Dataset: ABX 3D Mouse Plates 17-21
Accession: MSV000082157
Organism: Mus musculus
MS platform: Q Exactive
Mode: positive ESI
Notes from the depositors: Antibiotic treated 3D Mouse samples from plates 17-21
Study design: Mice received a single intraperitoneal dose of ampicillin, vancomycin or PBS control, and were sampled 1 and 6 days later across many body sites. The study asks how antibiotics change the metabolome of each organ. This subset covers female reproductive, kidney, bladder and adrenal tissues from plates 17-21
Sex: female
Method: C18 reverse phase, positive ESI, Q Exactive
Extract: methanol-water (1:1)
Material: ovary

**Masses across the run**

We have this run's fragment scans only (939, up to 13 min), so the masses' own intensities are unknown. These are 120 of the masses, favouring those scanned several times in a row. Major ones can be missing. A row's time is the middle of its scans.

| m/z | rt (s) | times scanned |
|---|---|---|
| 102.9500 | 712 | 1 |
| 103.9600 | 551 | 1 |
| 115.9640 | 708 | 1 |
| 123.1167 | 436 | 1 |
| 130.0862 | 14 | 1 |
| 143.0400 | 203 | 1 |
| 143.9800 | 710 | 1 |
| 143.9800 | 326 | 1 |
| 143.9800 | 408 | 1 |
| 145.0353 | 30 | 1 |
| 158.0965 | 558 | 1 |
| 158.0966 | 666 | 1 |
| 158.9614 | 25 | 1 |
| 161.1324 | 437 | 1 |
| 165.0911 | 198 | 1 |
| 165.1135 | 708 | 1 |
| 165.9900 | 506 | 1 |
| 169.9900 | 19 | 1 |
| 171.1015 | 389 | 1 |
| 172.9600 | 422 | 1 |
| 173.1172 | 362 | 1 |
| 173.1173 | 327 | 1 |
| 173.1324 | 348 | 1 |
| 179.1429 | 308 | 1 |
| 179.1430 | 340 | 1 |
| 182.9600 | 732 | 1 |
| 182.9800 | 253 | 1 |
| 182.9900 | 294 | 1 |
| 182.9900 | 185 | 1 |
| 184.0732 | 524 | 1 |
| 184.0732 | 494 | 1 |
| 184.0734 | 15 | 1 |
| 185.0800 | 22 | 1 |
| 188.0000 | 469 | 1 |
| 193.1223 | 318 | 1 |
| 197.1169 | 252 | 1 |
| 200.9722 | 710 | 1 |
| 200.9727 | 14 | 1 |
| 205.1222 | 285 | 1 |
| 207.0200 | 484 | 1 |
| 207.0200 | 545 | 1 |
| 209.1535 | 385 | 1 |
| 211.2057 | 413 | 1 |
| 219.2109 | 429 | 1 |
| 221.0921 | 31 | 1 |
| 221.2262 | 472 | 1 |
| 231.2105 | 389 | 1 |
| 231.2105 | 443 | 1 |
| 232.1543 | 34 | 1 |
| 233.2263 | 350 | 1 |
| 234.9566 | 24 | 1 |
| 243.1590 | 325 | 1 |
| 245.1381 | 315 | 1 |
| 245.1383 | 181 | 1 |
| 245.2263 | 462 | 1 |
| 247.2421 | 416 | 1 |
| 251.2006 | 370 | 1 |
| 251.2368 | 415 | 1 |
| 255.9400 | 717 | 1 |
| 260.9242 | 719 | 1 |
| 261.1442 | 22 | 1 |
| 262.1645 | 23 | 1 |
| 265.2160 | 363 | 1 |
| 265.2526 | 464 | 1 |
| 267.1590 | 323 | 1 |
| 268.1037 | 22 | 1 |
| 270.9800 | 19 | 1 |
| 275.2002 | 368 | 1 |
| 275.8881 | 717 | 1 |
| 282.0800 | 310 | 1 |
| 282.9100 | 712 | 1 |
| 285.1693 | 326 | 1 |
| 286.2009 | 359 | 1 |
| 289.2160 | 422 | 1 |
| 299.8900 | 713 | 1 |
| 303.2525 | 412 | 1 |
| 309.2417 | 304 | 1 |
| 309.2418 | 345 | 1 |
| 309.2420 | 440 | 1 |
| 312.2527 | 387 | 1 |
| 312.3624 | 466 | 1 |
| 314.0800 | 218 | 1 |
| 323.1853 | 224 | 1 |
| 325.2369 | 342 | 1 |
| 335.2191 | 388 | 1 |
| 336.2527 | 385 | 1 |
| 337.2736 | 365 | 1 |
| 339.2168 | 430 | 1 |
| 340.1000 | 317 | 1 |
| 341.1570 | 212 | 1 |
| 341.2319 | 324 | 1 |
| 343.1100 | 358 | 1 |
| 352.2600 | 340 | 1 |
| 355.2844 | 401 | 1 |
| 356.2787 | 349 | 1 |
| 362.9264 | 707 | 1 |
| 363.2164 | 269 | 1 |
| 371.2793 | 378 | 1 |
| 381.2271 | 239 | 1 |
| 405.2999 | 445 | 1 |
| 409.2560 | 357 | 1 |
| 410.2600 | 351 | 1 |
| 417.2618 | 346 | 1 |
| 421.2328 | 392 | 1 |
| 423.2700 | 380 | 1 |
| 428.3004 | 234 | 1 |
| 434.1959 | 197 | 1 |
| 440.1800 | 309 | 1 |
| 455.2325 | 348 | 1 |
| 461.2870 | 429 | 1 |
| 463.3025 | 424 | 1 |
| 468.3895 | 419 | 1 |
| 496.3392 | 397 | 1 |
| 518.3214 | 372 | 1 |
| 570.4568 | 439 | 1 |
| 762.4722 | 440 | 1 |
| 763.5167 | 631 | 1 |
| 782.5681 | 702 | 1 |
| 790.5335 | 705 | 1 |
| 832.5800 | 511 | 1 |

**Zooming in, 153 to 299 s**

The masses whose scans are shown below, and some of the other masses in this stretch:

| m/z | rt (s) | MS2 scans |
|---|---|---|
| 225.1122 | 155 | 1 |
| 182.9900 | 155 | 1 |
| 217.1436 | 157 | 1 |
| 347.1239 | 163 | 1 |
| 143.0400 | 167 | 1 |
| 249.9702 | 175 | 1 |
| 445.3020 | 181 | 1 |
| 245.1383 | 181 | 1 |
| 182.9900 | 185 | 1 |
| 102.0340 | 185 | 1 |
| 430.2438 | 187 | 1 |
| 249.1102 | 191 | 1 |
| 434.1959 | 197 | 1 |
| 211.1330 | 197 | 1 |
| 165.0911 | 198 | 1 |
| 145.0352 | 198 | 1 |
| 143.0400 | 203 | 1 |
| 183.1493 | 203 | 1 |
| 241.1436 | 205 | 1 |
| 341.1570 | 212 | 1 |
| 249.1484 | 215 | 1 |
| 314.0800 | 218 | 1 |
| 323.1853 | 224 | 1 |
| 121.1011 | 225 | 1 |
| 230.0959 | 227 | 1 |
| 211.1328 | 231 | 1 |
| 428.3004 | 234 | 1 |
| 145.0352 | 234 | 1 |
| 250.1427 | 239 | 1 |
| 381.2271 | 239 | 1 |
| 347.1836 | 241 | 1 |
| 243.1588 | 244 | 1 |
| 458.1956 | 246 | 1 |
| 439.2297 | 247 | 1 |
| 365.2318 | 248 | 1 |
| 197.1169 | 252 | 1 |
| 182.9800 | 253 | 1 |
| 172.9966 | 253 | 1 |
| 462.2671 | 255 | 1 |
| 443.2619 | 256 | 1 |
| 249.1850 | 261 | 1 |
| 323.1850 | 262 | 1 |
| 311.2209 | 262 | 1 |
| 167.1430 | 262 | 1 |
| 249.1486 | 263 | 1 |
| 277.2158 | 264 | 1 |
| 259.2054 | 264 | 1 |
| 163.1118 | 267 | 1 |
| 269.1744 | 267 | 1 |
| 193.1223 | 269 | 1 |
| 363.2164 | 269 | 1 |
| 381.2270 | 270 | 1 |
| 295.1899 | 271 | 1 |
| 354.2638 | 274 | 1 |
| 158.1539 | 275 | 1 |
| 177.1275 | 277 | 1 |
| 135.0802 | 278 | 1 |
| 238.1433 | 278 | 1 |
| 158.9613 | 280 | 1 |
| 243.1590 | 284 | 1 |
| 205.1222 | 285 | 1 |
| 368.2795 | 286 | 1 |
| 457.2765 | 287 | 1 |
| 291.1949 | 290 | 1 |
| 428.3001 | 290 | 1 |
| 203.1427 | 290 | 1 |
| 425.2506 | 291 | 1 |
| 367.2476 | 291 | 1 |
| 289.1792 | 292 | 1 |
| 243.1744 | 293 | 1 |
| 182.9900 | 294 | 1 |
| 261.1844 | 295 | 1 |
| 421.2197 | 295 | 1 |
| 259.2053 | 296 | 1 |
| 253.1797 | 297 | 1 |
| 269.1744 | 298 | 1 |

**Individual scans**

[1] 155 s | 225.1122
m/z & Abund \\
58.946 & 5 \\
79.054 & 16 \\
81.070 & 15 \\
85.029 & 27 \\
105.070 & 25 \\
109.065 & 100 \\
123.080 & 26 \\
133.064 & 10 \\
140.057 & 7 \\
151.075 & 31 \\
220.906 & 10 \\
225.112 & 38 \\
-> Composition C12H17O4+; not identified further.
Assigned peaks:
79.054: C6H7+
81.070: C6H9+
85.029: C4H5O2+
105.070: C8H9+
109.065: C7H9O+
123.080: C8H11O+
151.075: C9H11O2+ (C3H6O2 lost)
225.112: precursor

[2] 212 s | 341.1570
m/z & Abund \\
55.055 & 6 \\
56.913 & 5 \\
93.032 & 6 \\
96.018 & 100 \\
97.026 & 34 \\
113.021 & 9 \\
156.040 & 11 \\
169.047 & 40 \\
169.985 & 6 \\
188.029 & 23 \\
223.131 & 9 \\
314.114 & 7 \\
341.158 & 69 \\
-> Candidate ion formulas, none certain: C15H26NaO7+, score 0.51. If right, neutral C15H26O7, [M+Na]+. If C15H26NaO7+: peaks explained: 223.131 C11H20NaO3+, 169.047 C6H10NaO4+, 113.021 C3H6NaO3+, 97.026 C3H6NaO2+, 93.032 C4H6NaO+, 55.055 C4H7+.

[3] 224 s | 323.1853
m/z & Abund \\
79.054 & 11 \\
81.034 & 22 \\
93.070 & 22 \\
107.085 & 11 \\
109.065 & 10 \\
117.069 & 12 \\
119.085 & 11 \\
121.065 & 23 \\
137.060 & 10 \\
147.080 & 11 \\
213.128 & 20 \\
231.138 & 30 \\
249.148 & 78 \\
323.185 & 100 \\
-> Tentative composition C18H27O5+. The call may need more than this one scan.
Assigned peaks:
79.054: C6H7+
81.034: C5H5O+
93.070: C7H9+
107.085: C8H11+
109.065: C7H9O+
117.069: C9H9+
119.085: C9H11+
121.065: C8H9O+
137.060: C8H9O2+
147.080: C10H11O+
213.128: C15H17O+
231.138: C15H19O2+ (C3H8O3 lost)
249.148: C15H21O3+ (C3H6O2 lost)
323.185: precursor

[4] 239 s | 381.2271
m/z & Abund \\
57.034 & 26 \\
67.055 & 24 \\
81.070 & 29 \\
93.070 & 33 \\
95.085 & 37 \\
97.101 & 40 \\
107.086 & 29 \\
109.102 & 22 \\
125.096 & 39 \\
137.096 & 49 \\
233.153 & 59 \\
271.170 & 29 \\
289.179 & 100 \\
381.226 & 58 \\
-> Composition C21H33O6+; not identified further.
Assigned peaks:
57.034: C3H5O+
67.055: C5H7+
81.070: C6H9+
93.070: C7H9+
95.085: C7H11+
97.101: C7H13+
107.086: C8H11+
109.102: C8H13+
125.096: C8H13O+
137.096: C9H13O+
233.153: C15H21O2+
271.170: C18H23O2+
289.179: C18H25O3+ (C3H8O3 lost)
381.226: precursor

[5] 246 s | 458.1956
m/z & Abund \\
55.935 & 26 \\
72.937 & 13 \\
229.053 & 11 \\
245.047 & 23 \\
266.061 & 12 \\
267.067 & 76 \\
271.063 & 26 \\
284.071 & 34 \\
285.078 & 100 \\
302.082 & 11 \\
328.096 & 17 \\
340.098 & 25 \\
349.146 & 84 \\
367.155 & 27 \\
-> Candidate ion formulas, none certain: C28H28NO5+, score 0.65; C20H32N3O7S+, score 0.35. If right, neutral C28H27NO5, [M+H]+. If C28H28NO5+: peaks explained: 340.098 C22H14NO3+, 328.096 C21H14NO3+, 302.082 C19H12NO3+, 284.071 C19H10NO2+.

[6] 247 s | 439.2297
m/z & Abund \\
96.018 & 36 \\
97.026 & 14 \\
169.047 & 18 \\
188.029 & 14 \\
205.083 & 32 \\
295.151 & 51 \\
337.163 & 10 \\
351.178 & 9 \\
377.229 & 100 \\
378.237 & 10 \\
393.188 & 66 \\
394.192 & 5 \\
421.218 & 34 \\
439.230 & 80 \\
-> Ion C21H36NaO8+, likely [M+Na]+ of C21H36O8; structure open.
Assigned peaks:
97.026: C3H6NaO2+
169.047: C6H10NaO4+
205.083: C10H14NaO3+
295.151: C14H24NaO5+
337.163: C16H26NaO6+
351.178: C17H28NaO6+ (C4H8O2 lost)
377.229: C20H34NaO5+ (CH2O3 lost)
393.188: C19H30NaO7+ (C2H6O lost)
439.230: precursor

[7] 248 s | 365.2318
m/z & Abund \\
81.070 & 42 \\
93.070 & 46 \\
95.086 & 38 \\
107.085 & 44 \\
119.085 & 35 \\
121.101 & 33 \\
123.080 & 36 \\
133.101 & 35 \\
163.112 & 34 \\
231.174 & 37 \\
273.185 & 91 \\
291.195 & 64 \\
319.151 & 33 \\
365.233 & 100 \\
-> Composition C21H33O5+; not identified further.
Assigned peaks:
81.070: C6H9+
93.070: C7H9+
95.086: C7H11+
107.085: C8H11+
119.085: C9H11+
121.101: C9H13+
123.080: C8H11O+
133.101: C10H13+
163.112: C11H15O+
231.174: C16H23O+
273.185: C18H25O2+ (C3H8O3 lost)
291.195: C18H27O3+ (C3H6O2 lost)
365.233: precursor

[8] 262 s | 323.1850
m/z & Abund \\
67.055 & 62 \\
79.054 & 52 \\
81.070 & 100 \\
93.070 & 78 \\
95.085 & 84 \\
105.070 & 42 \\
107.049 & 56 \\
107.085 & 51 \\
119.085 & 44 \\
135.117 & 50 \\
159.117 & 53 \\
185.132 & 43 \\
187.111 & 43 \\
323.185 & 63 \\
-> Composition C18H27O5+; not identified further.
Assigned peaks:
67.055: C5H7+
79.054: C6H7+
81.070: C6H9+
93.070: C7H9+
95.085: C7H11+
105.070: C8H9+
107.049: C7H7O+
107.085: C8H11+
119.085: C9H11+
135.117: C10H15+
159.117: C12H15+
185.132: C14H17+
187.111: C13H15O+
323.185: precursor

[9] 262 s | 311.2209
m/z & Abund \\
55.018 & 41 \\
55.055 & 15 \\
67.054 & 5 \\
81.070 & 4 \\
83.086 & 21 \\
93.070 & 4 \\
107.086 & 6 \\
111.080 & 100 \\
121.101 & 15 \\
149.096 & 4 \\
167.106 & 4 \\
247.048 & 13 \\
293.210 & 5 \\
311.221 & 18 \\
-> Composition C18H31O4+; not identified further.
Assigned peaks:
55.018: C3H3O+
55.055: C4H7+
67.054: C5H7+
81.070: C6H9+
83.086: C6H11+
93.070: C7H9+
107.086: C8H11+
111.080: C7H11O+
121.101: C9H13+
149.096: C10H13O+
311.221: precursor

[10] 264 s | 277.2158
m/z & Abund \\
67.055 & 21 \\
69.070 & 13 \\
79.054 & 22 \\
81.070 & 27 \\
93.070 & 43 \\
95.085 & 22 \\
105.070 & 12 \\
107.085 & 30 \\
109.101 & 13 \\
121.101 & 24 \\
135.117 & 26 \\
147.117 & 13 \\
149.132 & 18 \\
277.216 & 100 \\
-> Composition C18H29O2+; not identified further.
Assigned peaks:
67.055: C5H7+
69.070: C5H9+
79.054: C6H7+
81.070: C6H9+
93.070: C7H9+
95.085: C7H11+
105.070: C8H9+
107.085: C8H11+
109.101: C8H13+
121.101: C9H13+
135.117: C10H15+
147.117: C11H15+
149.132: C11H17+
277.216: precursor

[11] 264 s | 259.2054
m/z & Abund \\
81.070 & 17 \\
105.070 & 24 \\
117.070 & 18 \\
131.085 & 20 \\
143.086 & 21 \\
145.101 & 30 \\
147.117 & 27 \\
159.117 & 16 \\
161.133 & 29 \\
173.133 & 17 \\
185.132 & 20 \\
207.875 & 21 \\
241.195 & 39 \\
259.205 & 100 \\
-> Composition C18H27O+; not identified further. Class: Fatty Acyls.
Assigned peaks:
81.070: C6H9+
105.070: C8H9+
117.070: C9H9+
131.085: C10H11+
143.086: C11H11+
145.101: C11H13+
147.117: C11H15+
159.117: C12H15+
161.133: C12H17+ (C6H10O lost)
173.133: C13H17+ (C5H10O lost)
185.132: C14H17+ (C4H10O lost)
241.195: C18H25+ (H2O lost)
259.205: precursor

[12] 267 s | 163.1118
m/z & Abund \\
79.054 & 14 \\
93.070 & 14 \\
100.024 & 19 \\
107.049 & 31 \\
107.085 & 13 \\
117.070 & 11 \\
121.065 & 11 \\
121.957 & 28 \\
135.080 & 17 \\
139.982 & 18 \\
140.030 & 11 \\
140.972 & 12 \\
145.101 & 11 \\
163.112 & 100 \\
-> Composition C11H15O+; not identified further.
Assigned peaks:
79.054: C6H7+ (C5H8O lost)
93.070: C7H9+ (C4H6O lost)
107.049: C7H7O+ (C4H8 lost)
107.085: C8H11+ (C3H4O lost)
117.070: C9H9+ (C2H6O lost)
121.065: C8H9O+ (C3H6 lost)
135.080: C9H11O+ (C2H4 lost)
145.101: C11H13+ (H2O lost)
163.112: precursor

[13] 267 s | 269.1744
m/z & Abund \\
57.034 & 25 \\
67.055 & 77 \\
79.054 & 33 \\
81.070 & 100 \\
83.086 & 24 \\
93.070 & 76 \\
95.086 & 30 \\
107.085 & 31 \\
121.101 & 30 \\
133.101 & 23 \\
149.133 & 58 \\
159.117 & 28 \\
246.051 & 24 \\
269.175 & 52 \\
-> Composition C15H25O4+; not identified further.
Assigned peaks:
57.034: C3H5O+
67.055: C5H7+
79.054: C6H7+
81.070: C6H9+
83.086: C6H11+
93.070: C7H9+
95.086: C7H11+
107.085: C8H11+
121.101: C9H13+
133.101: C10H13+
149.133: C11H17+
159.117: C12H15+
269.175: precursor

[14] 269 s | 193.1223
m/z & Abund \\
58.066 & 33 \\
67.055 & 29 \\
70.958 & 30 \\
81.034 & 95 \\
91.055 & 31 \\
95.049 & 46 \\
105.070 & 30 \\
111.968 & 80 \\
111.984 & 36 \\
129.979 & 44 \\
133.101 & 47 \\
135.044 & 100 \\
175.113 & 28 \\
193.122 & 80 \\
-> Composition C12H17O2+; not identified further.
Ranked candidates for C12H18O3 [M+H-H2O]+:
2-furan-octanoic acid, O=C(O)CCCCCCCc1ccco1: 0.46
Jasmonic acid, CCC=CCC1C(=O)CCC1CC(=O)O: 0.05
something else: 0.49
Assigned peaks:
67.055: C5H7+
81.034: C5H5O+
91.055: C7H7+
95.049: C6H7O+ (C6H10O lost)
105.070: C8H9+ (C4H8O2 lost)
133.101: C10H13+ (C2H4O2 lost)
135.044: C8H7O2+ (C4H10 lost)
175.113: C12H15O+ (H2O lost)
193.122: precursor

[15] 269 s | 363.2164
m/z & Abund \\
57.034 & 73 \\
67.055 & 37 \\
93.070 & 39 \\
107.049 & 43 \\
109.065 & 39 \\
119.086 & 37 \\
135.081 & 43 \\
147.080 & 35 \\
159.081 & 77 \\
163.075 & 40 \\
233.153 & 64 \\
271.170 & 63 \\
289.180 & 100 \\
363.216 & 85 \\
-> Tentative composition C21H31O5+.
Assigned peaks:
57.034: C3H5O+
67.055: C5H7+
93.070: C7H9+
107.049: C7H7O+
109.065: C7H9O+
119.086: C9H11+
135.081: C9H11O+
147.080: C10H11O+
159.081: C11H11O+
163.075: C10H11O2+
233.153: C15H21O2+
271.170: C18H23O2+ (C3H8O3 lost)
289.180: C18H25O3+ (C3H6O2 lost)
363.216: precursor

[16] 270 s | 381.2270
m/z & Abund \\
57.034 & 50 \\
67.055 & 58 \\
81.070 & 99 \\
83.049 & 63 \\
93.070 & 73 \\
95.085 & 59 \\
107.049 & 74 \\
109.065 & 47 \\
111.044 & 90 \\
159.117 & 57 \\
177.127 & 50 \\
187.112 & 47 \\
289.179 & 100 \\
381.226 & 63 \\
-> Composition C21H33O6+; not identified further.
Assigned peaks:
57.034: C3H5O+
67.055: C5H7+
81.070: C6H9+
83.049: C5H7O+
93.070: C7H9+
95.085: C7H11+
107.049: C7H7O+
109.065: C7H9O+
111.044: C6H7O2+
159.117: C12H15+
177.127: C12H17O+
187.112: C13H15O+
289.179: C18H25O3+ (C3H8O3 lost)
381.226: precursor

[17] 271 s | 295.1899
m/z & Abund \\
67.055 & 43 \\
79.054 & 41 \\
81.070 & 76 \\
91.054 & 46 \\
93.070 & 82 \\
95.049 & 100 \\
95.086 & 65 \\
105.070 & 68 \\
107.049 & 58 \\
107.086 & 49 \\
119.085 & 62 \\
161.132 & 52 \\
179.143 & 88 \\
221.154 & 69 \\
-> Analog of Deoxyartemisinin (CC1CCC2C(C)C(=O)OC3OC4(C)CCC1C32O4); mass difference +28.0313, +C2H4. 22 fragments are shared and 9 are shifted. That gives C17H26O4 ([M+H]+). The formula is firmer than the structure.
Assigned peaks:
67.055: C5H7+
79.054: C6H7+
81.070: C6H9+
91.054: C7H7+
93.070: C7H9+
95.049: C6H7O+
95.086: C7H11+
105.070: C8H9+
107.049: C7H7O+
107.086: C8H11+
119.085: C9H11+
161.132: C12H17+
179.143: C12H19O+

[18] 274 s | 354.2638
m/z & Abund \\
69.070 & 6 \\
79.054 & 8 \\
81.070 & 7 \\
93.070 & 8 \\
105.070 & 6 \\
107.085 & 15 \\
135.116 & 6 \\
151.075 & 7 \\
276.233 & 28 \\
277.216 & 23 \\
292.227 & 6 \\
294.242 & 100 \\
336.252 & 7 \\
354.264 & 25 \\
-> Composition C20H36NO4+; not identified further.
Assigned peaks:
69.070: C5H9+
79.054: C6H7+
81.070: C6H9+
93.070: C7H9+
105.070: C8H9+
107.085: C8H11+
135.116: C10H15+
151.075: C9H11O2+
276.233: C18H30NO+ (C2H6O3 lost)
277.216: C18H29O2+ (C2H7NO2 lost)
292.227: C18H30NO2+ (C2H6O2 lost)
294.242: C18H32NO2+ (C2H4O2 lost)
336.252: C20H34NO3+ (H2O lost)
354.264: precursor

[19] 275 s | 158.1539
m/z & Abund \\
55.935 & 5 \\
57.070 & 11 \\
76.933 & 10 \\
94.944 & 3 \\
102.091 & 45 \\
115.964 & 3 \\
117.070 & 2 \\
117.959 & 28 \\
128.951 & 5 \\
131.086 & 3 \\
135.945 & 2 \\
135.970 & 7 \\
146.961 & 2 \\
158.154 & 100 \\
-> Ion C9H20NO+, likely [M+H]+ of C9H19NO; structure open.
Assigned peaks:
57.070: C4H9+
102.091: C5H12NO+ (C4H8 lost)
158.154: precursor

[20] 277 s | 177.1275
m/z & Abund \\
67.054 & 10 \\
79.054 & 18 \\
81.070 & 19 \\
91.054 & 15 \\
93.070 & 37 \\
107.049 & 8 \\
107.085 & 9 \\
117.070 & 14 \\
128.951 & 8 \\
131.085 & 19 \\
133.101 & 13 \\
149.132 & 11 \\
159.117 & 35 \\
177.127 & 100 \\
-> Composition C12H17O+; not identified further.
Assigned peaks:
67.054: C5H7+
79.054: C6H7+ (C6H10O lost)
81.070: C6H9+ (C6H8O lost)
91.054: C7H7+ (C5H10O lost)
93.070: C7H9+ (C5H8O lost)
107.049: C7H7O+ (C5H10 lost)
107.085: C8H11+ (C4H6O lost)
117.070: C9H9+ (C3H8O lost)
131.085: C10H11+ (C2H6O lost)
133.101: C10H13+ (C2H4O lost)
149.132: C11H17+ (CO lost)
159.117: C12H15+ (H2O lost)
177.127: precursor

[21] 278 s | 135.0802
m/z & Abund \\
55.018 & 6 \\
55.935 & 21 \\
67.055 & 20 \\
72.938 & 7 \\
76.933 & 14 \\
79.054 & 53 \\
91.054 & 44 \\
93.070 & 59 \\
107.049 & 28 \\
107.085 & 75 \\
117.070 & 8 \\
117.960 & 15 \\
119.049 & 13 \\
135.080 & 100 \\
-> Composition C9H11O+; not identified further.
Assigned peaks:
55.018: C3H3O+ (C6H8 lost)
67.055: C5H7+ (C4H4O lost)
79.054: C6H7+ (C3H4O lost)
91.054: C7H7+ (C2H4O lost)
93.070: C7H9+ (C2H2O lost)
107.049: C7H7O+ (C2H4 lost)
107.085: C8H11+ (CO lost)
117.070: C9H9+ (H2O lost)
119.049: C8H7O+ (CH4 lost)
135.080: precursor

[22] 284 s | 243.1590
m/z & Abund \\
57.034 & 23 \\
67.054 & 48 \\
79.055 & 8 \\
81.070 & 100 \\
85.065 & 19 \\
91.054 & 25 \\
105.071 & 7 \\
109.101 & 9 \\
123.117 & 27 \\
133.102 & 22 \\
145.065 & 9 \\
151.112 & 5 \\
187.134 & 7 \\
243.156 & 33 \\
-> Composition C13H23O4+; not identified further.
Ranked candidates for C13H22O4 [M+H]+:
O=C(CCCCCCCC1CO1)OCC1CO1 (in silico): 0.08
something else: 0.92
Assigned peaks:
57.034: C3H5O+
67.054: C5H7+
79.055: C6H7+
81.070: C6H9+
85.065: C5H9O+
91.054: C7H7+
105.071: C8H9+
109.101: C8H13+
123.117: C9H15+
133.102: C10H13+
145.065: C10H9O+
151.112: C10H15O+ (C3H8O3 lost)

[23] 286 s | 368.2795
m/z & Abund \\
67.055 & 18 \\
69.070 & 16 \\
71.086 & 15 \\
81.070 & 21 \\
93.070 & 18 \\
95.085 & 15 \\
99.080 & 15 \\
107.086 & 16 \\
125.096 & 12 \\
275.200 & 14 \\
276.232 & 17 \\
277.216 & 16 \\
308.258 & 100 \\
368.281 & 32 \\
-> Composition C21H38NO4+; not identified further.
Assigned peaks:
67.055: C5H7+
69.070: C5H9+
71.086: C5H11+
81.070: C6H9+
93.070: C7H9+
95.085: C7H11+
99.080: C6H11O+
107.086: C8H11+
125.096: C8H13O+
275.200: C18H27O2+
276.232: C18H30NO+ (C3H8O3 lost)
277.216: C18H29O2+ (C3H9NO2 lost)
308.258: C19H34NO2+ (C2H4O2 lost)
368.281: precursor

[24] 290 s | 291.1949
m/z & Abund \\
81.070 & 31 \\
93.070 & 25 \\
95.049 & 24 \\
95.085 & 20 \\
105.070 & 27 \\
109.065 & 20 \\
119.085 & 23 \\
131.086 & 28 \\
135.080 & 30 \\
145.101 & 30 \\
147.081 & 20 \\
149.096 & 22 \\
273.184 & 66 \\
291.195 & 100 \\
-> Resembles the [M+H-2H2O]+ spectrum of FA 18:2;O3 (m/z 293.2111); the precursor differs by -H2. 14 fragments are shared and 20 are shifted. That gives C18H27O3+. The formula is firmer than the structure.
Assigned peaks:
81.070: C6H9+
93.070: C7H9+
95.049: C6H7O+
95.085: C7H11+
105.070: C8H9+
109.065: C7H9O+
119.085: C9H11+
131.086: C10H11+
135.080: C9H11O+
145.101: C11H13+
147.081: C10H11O+
149.096: C10H13O+
273.184: C18H25O2+ (H2O lost)
291.195: precursor

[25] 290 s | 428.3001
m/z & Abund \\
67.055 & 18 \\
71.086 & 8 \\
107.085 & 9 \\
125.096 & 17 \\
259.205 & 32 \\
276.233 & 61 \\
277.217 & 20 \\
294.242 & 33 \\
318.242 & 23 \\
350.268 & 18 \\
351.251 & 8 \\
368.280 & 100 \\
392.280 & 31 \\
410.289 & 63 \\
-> Composition C23H42NO6+; not identified further.
Assigned peaks:
67.055: C5H7+
71.086: C5H11+
107.085: C8H11+
125.096: C8H13O+
276.233: C18H30NO+
277.217: C18H29O2+
294.242: C18H32NO2+
318.242: C20H32NO2+
350.268: C21H36NO3+ (C2H6O3 lost)
368.280: C21H38NO4+ (C2H4O2 lost)
392.280: C23H38NO4+ (2 H2O lost)
410.289: C23H40NO5+ (H2O lost)

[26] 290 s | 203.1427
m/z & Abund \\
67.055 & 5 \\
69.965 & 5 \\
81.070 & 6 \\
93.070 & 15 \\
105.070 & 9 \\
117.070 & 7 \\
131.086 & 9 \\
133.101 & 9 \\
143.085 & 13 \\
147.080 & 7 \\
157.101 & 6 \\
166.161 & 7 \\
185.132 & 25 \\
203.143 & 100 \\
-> Composition C14H19O+; not identified further.
Assigned peaks:
67.055: C5H7+
81.070: C6H9+
93.070: C7H9+
105.070: C8H9+ (C6H10O lost)
117.070: C9H9+ (C5H10O lost)
131.086: C10H11+ (C4H8O lost)
133.101: C10H13+ (C4H6O lost)
143.085: C11H11+ (C3H8O lost)
147.080: C10H11O+ (C4H8 lost)
157.101: C12H13+ (C2H6O lost)
185.132: C14H17+ (H2O lost)
203.143: precursor

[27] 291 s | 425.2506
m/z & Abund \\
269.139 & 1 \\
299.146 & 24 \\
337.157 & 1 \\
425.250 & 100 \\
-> Composition C21H38NaO7+; not identified further.
Assigned peaks:
269.139: C14H21O5+
299.146: C13H24NaO6+
425.250: precursor

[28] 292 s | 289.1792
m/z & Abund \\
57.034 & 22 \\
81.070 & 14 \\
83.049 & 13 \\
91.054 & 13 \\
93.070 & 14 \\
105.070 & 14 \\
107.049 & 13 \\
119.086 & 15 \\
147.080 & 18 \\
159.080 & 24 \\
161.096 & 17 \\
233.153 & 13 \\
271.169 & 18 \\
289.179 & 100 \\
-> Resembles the [M+H-H2O]+ spectrum of FA 18:4;O (m/z 275.2006); the precursor differs by +O -H2. (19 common, 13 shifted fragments) That gives C18H25O3+. The link is tentative.
Assigned peaks:
57.034: C3H5O+
81.070: C6H9+
83.049: C5H7O+
91.054: C7H7+
93.070: C7H9+
105.070: C8H9+
107.049: C7H7O+
119.086: C9H11+
147.080: C10H11O+
159.080: C11H11O+
161.096: C11H13O+
233.153: C15H21O2+ (C3H4O lost)
271.169: C18H23O2+ (H2O lost)
289.179: precursor

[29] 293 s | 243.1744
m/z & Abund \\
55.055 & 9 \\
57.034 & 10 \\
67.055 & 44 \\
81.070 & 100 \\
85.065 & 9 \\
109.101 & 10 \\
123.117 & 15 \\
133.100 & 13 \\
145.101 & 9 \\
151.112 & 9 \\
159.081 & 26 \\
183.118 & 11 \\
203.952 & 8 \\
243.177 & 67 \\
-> Candidate ion formulas, none certain: C17H23O+, score 0.74. If C17H23O+: fragments: 183.118 C14H15+, 159.081 C11H11O+, 151.112 C10H15O+, 145.101 C11H13+, 133.100 C10H13+, 123.117 C9H15+, 109.101 C8H13+, 85.065 C5H9O+, 81.070 C6H9+, 67.055 C5H7+, 57.034 C3H5O+, 55.055 C4H7+.

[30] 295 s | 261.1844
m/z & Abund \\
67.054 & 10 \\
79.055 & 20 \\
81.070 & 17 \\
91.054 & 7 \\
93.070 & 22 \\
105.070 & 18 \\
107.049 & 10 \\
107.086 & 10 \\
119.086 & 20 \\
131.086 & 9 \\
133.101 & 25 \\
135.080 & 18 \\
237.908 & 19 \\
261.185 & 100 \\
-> Composition C17H25O2+; not identified further.
Assigned peaks:
67.054: C5H7+
79.055: C6H7+
81.070: C6H9+
91.054: C7H7+
93.070: C7H9+
105.070: C8H9+
107.049: C7H7O+
107.086: C8H11+
119.086: C9H11+
131.086: C10H11+
133.101: C10H13+
135.080: C9H11O+
261.185: precursor

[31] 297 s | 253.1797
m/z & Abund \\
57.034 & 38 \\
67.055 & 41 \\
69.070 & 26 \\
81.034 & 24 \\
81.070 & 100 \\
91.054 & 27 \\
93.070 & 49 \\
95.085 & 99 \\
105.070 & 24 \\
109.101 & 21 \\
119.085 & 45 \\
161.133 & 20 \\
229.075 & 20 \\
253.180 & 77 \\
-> Composition C15H25O3+; not identified further.
Assigned peaks:
57.034: C3H5O+
67.055: C5H7+
69.070: C5H9+
81.034: C5H5O+
81.070: C6H9+
91.054: C7H7+
93.070: C7H9+
95.085: C7H11+
105.070: C8H9+
109.101: C8H13+
119.085: C9H11+
161.133: C12H17+ (C3H8O3 lost)
253.180: precursor

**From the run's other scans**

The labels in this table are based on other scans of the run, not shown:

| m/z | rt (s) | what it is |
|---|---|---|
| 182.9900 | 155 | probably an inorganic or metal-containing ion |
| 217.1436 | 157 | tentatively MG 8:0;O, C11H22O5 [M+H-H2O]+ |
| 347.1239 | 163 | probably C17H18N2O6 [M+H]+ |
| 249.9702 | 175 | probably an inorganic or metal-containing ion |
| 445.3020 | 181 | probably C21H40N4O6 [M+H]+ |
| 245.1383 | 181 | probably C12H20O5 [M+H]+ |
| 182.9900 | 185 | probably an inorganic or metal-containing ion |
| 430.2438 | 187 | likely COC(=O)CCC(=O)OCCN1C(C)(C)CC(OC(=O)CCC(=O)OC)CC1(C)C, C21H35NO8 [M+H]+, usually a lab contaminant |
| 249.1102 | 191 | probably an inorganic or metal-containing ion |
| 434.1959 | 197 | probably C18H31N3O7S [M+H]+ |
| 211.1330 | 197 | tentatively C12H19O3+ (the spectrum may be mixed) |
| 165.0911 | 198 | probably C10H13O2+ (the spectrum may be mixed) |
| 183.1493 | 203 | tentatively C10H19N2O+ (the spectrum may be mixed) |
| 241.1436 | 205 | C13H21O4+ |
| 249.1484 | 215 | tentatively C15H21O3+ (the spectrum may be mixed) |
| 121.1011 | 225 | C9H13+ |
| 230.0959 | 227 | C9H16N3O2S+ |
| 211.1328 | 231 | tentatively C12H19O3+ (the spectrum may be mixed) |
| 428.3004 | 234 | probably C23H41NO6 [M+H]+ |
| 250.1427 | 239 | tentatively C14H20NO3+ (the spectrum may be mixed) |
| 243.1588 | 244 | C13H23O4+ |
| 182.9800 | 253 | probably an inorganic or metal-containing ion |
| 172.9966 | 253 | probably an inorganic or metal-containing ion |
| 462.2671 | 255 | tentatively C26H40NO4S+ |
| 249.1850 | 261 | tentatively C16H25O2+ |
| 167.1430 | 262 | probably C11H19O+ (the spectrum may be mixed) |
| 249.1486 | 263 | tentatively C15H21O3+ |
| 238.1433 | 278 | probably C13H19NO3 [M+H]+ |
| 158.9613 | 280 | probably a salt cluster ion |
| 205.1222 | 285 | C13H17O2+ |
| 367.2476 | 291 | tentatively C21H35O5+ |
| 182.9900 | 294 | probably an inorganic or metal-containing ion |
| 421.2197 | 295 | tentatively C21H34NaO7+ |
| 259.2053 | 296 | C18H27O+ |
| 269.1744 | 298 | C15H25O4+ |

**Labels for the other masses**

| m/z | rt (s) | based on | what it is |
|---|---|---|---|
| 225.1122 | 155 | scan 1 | C12H17O4+ |
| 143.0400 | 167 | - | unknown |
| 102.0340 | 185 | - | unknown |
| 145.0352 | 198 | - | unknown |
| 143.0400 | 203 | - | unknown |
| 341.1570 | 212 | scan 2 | unknown |
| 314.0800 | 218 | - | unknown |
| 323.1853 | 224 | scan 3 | tentatively C18H27O5+ |
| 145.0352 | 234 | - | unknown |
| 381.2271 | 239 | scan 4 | C21H33O6+ |
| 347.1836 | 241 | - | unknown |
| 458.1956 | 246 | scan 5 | unknown |
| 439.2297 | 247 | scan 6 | probably C21H36O8 [M+Na]+ |
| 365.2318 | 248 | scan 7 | C21H33O5+ |
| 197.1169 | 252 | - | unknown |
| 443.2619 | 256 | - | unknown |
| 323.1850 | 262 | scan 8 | C18H27O5+ |
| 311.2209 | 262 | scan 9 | C18H31O4+ |
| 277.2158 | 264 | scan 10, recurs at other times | C18H29O2+ (perhaps background, or a peak's tail) |
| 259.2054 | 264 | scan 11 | C18H27O+ |
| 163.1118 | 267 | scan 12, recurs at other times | C11H15O+ (perhaps background, or a peak's tail) |
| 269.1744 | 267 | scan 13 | C15H25O4+ |
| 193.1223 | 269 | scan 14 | C12H17O2+ |
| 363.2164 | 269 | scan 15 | tentatively C21H31O5+ |
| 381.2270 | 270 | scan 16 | C21H33O6+ |
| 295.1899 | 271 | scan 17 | probably C17H26O4 [M+H]+ |
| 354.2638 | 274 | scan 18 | C20H36NO4+ |
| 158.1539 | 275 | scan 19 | probably C9H19NO [M+H]+ |
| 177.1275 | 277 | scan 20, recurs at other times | C12H17O+ (perhaps background, or a peak's tail) |
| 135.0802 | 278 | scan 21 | C9H11O+ |
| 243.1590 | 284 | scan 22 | C13H23O4+ |
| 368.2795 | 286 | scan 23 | C21H38NO4+ |
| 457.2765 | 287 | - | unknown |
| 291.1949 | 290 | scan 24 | C18H27O3+ |
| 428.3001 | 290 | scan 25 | C23H42NO6+ |
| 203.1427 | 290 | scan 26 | C14H19O+ |
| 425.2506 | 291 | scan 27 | C21H38NaO7+ |
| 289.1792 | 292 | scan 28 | C18H25O3+ |
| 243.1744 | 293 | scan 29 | unknown |
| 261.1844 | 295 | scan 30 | C17H25O2+ |
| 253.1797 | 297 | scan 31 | C15H25O3+ |